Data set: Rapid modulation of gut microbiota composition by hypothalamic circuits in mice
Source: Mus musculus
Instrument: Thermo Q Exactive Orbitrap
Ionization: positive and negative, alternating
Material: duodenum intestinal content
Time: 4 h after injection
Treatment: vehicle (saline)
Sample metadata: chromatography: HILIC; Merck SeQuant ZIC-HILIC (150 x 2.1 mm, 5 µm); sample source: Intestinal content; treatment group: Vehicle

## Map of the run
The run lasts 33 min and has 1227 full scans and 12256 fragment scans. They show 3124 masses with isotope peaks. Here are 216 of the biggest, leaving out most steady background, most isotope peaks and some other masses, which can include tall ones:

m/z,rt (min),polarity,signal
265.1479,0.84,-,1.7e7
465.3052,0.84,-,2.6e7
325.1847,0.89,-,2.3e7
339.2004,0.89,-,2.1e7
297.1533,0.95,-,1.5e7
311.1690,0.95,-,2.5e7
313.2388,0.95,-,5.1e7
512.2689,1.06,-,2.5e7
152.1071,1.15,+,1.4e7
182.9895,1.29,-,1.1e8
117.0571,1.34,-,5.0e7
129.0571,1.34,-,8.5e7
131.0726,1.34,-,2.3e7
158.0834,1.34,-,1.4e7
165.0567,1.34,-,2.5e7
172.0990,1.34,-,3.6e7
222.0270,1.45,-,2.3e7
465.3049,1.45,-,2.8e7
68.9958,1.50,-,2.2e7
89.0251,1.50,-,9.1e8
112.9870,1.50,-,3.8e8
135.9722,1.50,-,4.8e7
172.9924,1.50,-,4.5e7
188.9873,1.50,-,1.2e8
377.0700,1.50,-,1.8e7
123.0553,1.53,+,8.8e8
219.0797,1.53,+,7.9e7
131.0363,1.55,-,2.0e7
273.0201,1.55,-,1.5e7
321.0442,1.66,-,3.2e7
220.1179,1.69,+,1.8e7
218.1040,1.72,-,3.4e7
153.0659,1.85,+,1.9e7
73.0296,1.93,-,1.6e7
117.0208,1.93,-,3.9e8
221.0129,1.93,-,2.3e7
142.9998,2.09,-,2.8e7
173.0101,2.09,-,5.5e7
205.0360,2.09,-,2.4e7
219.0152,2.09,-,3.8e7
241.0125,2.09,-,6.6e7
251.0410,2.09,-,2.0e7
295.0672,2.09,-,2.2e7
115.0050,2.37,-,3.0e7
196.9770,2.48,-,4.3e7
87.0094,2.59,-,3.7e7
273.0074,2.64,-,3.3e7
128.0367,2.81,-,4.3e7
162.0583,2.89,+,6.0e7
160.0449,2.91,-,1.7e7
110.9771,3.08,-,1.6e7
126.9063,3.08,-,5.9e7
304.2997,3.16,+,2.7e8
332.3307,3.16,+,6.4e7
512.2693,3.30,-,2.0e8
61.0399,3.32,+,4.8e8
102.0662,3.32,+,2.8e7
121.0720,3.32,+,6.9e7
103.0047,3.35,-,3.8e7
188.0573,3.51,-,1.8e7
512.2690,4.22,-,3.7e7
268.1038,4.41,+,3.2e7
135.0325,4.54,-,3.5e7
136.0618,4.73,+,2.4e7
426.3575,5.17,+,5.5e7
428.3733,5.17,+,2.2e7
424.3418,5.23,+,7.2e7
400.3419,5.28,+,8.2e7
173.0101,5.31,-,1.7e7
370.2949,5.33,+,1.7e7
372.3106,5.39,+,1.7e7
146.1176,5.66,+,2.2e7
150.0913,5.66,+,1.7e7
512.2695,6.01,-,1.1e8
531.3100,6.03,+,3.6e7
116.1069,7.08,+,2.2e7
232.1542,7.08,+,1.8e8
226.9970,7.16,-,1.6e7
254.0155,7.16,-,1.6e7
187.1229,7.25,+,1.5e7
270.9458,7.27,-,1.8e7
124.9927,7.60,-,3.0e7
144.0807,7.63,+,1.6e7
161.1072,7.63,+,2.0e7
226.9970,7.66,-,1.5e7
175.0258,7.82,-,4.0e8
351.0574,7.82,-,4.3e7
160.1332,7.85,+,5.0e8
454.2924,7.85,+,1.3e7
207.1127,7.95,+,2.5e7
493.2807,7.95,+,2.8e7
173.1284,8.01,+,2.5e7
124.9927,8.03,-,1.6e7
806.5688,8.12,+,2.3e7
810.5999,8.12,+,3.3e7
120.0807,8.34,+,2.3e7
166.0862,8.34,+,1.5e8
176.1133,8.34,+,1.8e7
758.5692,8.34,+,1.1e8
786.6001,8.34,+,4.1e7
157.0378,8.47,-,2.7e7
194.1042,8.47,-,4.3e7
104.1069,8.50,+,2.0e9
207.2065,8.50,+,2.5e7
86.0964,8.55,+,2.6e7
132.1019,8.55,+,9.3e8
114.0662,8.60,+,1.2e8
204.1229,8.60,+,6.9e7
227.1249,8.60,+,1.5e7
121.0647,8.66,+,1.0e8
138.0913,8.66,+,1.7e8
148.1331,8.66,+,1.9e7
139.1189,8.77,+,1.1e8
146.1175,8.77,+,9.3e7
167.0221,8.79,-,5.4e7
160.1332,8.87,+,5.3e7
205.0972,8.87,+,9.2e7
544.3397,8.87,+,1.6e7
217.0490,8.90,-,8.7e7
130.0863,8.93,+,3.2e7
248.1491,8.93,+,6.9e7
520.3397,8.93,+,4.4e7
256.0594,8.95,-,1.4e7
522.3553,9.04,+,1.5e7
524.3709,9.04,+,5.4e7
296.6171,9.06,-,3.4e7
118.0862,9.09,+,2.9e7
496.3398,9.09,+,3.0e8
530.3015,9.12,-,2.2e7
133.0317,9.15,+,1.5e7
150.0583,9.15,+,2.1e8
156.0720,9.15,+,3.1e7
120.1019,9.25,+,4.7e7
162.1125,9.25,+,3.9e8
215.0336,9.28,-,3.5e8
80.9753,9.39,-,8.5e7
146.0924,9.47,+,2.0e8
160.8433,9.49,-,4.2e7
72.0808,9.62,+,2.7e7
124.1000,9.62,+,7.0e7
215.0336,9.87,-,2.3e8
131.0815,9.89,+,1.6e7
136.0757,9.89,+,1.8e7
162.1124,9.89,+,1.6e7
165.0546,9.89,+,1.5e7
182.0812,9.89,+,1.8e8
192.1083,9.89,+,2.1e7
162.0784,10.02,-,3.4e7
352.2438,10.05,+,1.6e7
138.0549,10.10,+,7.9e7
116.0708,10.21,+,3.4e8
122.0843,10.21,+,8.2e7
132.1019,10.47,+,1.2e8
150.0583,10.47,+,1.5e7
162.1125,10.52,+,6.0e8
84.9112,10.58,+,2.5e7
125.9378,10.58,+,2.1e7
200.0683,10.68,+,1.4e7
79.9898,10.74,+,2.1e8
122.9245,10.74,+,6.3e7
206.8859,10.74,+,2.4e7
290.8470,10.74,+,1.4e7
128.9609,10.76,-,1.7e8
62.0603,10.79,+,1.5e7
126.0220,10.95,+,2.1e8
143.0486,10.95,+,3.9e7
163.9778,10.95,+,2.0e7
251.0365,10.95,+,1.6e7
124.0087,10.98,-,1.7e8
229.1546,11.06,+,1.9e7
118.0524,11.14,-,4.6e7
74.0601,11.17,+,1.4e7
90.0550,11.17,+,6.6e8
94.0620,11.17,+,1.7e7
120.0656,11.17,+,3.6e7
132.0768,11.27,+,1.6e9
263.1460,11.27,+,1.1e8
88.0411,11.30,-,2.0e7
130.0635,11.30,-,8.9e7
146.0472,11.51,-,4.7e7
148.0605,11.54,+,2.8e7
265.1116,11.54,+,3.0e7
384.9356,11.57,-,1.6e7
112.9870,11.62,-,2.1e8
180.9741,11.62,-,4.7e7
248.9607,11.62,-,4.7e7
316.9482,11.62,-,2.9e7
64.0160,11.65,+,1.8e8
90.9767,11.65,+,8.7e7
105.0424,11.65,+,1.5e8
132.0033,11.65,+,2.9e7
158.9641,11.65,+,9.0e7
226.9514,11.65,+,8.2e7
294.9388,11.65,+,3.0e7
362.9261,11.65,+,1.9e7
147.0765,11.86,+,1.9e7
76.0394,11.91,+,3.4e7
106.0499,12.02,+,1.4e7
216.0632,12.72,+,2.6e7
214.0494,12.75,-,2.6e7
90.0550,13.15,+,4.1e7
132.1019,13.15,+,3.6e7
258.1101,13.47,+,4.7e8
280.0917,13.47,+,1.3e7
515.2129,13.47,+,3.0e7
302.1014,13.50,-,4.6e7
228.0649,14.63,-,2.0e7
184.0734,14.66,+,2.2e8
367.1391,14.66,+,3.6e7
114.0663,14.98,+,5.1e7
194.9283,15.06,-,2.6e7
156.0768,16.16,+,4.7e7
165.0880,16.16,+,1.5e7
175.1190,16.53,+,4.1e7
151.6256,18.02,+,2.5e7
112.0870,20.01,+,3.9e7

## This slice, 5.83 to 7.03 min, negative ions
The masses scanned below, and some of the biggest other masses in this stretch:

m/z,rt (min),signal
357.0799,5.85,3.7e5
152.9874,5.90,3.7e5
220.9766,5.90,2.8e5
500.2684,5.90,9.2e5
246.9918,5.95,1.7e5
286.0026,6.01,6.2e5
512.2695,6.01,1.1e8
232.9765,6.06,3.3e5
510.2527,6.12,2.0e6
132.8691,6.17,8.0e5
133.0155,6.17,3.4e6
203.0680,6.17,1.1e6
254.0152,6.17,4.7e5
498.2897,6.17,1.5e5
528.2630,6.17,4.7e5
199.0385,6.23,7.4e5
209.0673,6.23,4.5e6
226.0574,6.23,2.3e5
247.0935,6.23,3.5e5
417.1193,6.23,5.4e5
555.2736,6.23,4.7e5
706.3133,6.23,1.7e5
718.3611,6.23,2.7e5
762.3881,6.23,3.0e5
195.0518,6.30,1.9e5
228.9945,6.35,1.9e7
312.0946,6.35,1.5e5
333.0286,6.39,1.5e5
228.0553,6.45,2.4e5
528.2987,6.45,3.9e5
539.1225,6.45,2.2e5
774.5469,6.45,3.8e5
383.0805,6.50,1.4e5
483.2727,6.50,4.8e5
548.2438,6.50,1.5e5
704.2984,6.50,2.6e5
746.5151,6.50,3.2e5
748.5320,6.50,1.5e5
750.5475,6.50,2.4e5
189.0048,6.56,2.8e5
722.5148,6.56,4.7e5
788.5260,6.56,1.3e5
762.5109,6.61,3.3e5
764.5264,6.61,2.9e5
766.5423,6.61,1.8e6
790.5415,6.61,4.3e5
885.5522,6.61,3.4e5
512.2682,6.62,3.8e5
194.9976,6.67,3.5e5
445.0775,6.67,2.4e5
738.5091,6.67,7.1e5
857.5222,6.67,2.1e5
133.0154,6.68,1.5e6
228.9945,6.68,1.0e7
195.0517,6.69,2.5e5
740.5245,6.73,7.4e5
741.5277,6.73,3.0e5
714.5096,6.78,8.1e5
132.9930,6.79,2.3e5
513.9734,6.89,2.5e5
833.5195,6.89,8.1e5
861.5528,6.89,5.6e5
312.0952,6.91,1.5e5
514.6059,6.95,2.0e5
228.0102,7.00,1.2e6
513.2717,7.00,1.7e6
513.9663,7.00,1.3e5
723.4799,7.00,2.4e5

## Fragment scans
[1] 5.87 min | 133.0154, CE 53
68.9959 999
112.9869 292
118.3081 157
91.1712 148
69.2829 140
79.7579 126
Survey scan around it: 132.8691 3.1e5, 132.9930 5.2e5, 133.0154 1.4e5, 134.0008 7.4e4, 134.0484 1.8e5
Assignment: Tentative composition C5HN4O-. This scan alone may not settle the call. Much of the strong signal is not assigned to this ion. The spectrum may be mixed.

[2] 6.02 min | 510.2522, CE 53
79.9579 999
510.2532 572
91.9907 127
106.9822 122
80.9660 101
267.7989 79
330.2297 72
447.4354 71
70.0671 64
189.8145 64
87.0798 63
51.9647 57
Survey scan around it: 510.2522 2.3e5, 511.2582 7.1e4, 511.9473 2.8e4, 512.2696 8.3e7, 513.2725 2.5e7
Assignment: Tentative composition C26H40NO7S-. Confidence 0.68. Likely class: Steroids and steroid derivatives.
Fragment ions:
  510.2532 C26H40NO7S- (precursor)
  330.2297 C17H32NO5-
  80.9660 HO3S-
  70.0671 C4H8N-

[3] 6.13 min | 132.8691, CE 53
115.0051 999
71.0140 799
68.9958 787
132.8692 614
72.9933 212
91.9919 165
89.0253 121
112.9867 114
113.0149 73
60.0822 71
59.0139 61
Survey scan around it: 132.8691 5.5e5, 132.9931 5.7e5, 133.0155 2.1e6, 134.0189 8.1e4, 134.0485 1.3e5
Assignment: No annotation. The spectrum may be mixed.

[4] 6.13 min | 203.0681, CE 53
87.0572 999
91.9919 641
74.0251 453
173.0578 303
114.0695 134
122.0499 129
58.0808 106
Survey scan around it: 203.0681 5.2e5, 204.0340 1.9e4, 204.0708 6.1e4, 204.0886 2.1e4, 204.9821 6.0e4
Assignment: Tentative composition C7H11N2O5-. Confidence 0.71. Likely class: Carboxylic acids and derivatives. This scan alone may not settle the call.
Fragment ions:
  173.0578 C6H9N2O4-
  87.0572 C3H7N2O-
  74.0251 C2H4NO2-
Possible structures for C7H12N2O5 [M-H]- (probability):
  2-[[(2S)-2-acetamido-3-hydroxypropanoyl]amino]acetic acid, CC(=O)NC(CO)C(=O)NCC(=O)O: 0.16
  other: 0.84

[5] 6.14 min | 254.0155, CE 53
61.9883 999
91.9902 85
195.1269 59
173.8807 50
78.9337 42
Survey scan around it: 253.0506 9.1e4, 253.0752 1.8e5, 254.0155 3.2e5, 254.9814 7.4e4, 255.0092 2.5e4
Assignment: Tentative formulas, best first: C7H12NO5S2-, score 0.10.

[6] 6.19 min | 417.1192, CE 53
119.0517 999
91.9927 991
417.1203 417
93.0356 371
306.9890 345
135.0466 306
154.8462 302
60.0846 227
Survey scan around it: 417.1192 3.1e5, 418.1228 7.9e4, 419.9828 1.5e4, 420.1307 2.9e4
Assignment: Composition C21H21O9-; not identified further. This scan alone may not settle the call.

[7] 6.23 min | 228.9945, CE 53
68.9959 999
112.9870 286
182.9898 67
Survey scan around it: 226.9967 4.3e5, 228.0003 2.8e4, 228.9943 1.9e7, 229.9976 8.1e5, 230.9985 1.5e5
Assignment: Tentative composition C4H3F6O4-. Confidence 0.84.
Fragment ions:
  182.9898 C3HF6O2-
  68.9959 CF3-

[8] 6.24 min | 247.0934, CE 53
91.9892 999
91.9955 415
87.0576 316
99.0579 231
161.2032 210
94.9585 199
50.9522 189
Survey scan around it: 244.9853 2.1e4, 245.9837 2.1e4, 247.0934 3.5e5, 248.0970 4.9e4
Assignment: Tentative composition C9H15N2O6-. This scan alone may not settle the call.

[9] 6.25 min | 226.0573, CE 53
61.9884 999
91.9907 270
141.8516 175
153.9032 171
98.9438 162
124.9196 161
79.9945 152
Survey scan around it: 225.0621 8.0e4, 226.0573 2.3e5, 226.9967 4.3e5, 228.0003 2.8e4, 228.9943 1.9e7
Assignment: Tentative formulas, best first: C6H12NO8-, score 0.11.

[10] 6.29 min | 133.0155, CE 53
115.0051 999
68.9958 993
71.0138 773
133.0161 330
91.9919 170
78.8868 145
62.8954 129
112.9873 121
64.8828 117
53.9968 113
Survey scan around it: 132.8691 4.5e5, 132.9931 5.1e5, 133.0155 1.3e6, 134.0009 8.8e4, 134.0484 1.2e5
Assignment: Tentative composition C5HN4O-. This scan alone may not settle the call.

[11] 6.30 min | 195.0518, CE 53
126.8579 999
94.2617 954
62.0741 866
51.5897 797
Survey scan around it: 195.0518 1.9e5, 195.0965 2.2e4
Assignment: Tentative composition C6H11O7-. This scan alone may not settle the call. Much of the strong signal is not assigned to this ion.

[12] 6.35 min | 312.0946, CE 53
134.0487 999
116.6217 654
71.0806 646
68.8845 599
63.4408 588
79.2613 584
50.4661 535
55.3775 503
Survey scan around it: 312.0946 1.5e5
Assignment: [M+HCOO]- of C10H13N5O4; a weak lead is Adenosine, Nc1ncnc2c1ncn2C1OC(CO)C(O)C1O or something close to it. Much of the strong signal is not assigned to this ion.

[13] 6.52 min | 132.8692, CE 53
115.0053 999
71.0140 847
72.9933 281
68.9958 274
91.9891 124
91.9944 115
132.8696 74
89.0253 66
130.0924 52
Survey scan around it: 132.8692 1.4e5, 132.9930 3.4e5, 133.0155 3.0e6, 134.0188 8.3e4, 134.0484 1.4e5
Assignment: Unknown. The spectrum may be mixed.

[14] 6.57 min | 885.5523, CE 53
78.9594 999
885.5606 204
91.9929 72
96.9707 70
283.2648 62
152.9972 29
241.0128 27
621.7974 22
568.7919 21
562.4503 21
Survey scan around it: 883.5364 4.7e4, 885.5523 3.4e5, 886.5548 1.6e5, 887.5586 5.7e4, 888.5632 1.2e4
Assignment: Probably PI 38:4, C47H83O13P, as [M-H]-. Confidence 0.81.
Fragment ions:
  885.5606 C47H82O13P- (precursor)
  283.2648 C18H35O2-
  96.9707 H2O4P-
  78.9594 O3P-

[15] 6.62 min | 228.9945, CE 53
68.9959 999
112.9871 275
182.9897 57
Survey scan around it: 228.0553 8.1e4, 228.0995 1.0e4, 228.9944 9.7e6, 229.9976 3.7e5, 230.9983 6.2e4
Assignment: Tentative composition C4H3F6O4-. Confidence 0.84.
Fragment ions:
  182.9897 C3HF6O2-
  68.9959 CF3-

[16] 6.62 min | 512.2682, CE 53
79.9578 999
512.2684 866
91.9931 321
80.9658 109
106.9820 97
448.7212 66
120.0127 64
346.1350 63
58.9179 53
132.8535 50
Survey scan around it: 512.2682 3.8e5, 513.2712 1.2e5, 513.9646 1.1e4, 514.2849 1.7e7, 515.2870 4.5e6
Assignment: Tentative composition C26H42NO7S-. The call may need more than this one scan. Confidence 0.56.
Fragment ions:
  512.2684 C26H42NO7S- (precursor)
  120.0127 C3H6NO2S-
  80.9658 HO3S-

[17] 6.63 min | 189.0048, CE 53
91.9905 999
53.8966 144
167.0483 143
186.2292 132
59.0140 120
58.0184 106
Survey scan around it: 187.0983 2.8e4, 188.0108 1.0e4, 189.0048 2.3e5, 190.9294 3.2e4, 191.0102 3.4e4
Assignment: Small ions: 59.0140 C2H3O2-. Tentative formulas, best first: C7H9O2S2-, score 0.35.

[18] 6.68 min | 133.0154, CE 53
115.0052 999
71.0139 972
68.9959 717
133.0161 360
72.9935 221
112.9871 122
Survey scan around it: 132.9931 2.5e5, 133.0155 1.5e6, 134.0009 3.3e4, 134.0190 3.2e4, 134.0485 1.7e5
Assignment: Tentative composition C5HN4O-. This scan alone may not settle the call.

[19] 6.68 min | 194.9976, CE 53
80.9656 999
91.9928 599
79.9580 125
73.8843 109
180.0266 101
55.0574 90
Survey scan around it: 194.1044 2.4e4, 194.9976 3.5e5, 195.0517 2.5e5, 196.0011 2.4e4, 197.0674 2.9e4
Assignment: Reads as inorganic or metal-containing ion. Confidence 0.80.

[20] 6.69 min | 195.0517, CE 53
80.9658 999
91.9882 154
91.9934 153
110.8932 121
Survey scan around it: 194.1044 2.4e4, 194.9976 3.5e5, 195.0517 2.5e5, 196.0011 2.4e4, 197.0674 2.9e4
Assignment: Tentative composition C6H11O7-. This scan alone may not settle the call. Much of the strong signal is not assigned to this ion. The spectrum may be mixed.

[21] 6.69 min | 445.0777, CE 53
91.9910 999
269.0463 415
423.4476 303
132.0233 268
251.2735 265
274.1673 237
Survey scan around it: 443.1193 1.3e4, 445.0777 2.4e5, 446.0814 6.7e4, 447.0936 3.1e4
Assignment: C21H17O11-; most likely C21H18O11 as [M-H]-. No structure assigned. Confidence 0.89. Likely class: Flavonoids.
Fragment ions:
  269.0463 C15H9O5-
Possible structures for C21H18O11 [M-H]- (probability):
  O=C(O)C1OC(Oc2ccc(-c3coc4cc(O)cc(O)c4c3=O)cc2)C(O)C(O)C1O: 0.28
  O=C(O)C1OC(Oc2cc(O)c3c(=O)c(-c4ccc(O)cc4)coc3c2)C(O)C(O)C1O: 0.05
  baicalin, O=C(O)C1OC(Oc2cc3oc(-c4ccccc4)cc(=O)c3c(O)c2O)C(O)C(O)C1O: 0.04
  other: 0.63

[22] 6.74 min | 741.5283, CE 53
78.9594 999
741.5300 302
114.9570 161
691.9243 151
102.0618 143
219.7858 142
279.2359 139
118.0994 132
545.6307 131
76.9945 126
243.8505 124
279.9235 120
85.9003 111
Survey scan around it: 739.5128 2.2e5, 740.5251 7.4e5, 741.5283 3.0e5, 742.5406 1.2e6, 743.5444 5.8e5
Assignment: Tentative formulas, best first: C38H78O11P-, score 0.09.

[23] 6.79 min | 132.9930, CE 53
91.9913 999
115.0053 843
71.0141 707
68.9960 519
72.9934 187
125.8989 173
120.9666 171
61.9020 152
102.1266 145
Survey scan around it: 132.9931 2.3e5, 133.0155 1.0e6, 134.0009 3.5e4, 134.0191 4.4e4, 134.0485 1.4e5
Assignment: Small ions: 71.0141 C3H3O2-. The spectrum may be mixed.

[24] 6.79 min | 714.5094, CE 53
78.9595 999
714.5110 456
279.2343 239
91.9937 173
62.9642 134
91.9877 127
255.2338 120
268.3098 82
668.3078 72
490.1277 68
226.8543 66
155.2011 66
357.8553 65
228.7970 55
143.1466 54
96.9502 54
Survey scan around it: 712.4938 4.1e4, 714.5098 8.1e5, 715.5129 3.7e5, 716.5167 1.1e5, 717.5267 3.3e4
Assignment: Tentative formulas, best first: C39H73NO8P-, score 0.22.

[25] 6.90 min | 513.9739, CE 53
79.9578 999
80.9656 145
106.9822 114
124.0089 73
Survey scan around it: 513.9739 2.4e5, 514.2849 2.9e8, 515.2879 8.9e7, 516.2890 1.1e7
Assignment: Reads as inorganic or metal-containing ion. Confidence 0.80. The spectrum may be mixed.

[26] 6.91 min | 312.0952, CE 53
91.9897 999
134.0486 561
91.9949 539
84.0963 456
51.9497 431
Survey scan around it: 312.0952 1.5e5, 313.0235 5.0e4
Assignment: Tentative composition C11H14N5O6-. The call may need more than this one scan. Confidence 0.56.
Fragment ions:
  134.0486 C7H6N2O-•
Possible structures for C10H13N5O4 [M+HCOO]- (probability):
  Adenosine, Nc1ncnc2c1ncn2C1OC(CO)C(O)C1O: 0.42
  other: 0.58

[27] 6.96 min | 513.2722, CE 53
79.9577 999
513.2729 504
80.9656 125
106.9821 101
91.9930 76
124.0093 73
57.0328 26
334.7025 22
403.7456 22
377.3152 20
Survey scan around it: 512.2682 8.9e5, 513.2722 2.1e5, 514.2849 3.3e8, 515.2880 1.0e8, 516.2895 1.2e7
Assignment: Tentative composition C26H42NO7S-. The selected precursor is its M+1 isotope peak. Confidence 0.76.

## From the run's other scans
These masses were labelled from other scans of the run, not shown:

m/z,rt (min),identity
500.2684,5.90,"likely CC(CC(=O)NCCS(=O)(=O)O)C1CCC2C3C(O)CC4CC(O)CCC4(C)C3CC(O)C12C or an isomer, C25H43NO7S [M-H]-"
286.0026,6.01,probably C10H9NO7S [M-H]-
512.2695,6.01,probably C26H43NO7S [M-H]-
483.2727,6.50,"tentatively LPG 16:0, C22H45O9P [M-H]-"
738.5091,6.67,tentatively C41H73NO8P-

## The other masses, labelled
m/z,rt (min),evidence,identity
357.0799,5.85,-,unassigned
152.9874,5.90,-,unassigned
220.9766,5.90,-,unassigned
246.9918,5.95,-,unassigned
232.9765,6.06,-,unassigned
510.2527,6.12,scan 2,tentatively C26H40NO7S-
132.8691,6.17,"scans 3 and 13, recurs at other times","unassigned (perhaps background, or a peak's tail)"
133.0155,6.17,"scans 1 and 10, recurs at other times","tentatively C5HN4O- (the spectrum may be mixed) (perhaps background, or a peak's tail)"
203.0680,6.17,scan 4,tentatively C7H11N2O5-
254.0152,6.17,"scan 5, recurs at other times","unassigned (perhaps background, or a peak's tail)"
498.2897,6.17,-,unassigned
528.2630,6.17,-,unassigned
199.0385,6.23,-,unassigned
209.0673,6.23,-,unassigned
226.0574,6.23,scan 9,unassigned
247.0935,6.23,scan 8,tentatively C9H15N2O6-
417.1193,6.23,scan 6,probably C21H21O9-
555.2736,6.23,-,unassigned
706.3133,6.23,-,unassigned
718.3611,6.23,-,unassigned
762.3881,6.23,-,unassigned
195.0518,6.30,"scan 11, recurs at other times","tentatively C6H11O7- (the spectrum may be mixed) (perhaps background, or a peak's tail)"
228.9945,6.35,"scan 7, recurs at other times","tentatively C4H3F6O4- (perhaps background, or a peak's tail)"
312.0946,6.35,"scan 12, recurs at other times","tentatively Adenosine or an isomer, C10H13N5O4 [M+HCOO]- (the spectrum may be mixed) (perhaps background, or a peak's tail)"
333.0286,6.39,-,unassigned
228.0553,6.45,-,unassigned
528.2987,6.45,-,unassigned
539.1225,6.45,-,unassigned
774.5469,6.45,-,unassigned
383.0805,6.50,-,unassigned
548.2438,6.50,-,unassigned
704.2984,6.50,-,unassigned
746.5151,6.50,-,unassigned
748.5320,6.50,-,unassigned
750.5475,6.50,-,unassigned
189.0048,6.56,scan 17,unassigned
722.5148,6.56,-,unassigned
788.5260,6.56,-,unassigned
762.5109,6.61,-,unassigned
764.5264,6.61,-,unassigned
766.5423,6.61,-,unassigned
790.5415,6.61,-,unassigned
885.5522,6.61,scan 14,"likely PI 38:4, C47H83O13P [M-H]-"
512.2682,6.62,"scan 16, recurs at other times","tentatively C26H42NO7S- (perhaps background, or a peak's tail)"
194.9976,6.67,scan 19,probably an inorganic or metal-containing ion
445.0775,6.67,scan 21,probably C21H18O11 [M-H]-
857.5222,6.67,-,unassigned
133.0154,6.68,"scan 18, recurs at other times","tentatively C5HN4O- (perhaps background, or a peak's tail)"
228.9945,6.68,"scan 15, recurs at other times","tentatively C4H3F6O4- (perhaps background, or a peak's tail)"
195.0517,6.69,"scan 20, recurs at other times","tentatively C6H11O7- (the spectrum may be mixed) (perhaps background, or a peak's tail)"
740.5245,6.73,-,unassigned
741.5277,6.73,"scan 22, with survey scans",probably an isotope peak of 740.5245
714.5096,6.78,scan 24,unassigned
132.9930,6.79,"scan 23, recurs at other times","unassigned (perhaps background, or a peak's tail)"
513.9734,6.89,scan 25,probably an inorganic or metal-containing ion
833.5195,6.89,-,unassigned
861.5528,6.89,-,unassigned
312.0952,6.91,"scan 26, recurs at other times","tentatively C11H14N5O6- (perhaps background, or a peak's tail)"
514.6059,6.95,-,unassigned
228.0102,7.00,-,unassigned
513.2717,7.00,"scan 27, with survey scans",probably an isotope peak of 512.2684
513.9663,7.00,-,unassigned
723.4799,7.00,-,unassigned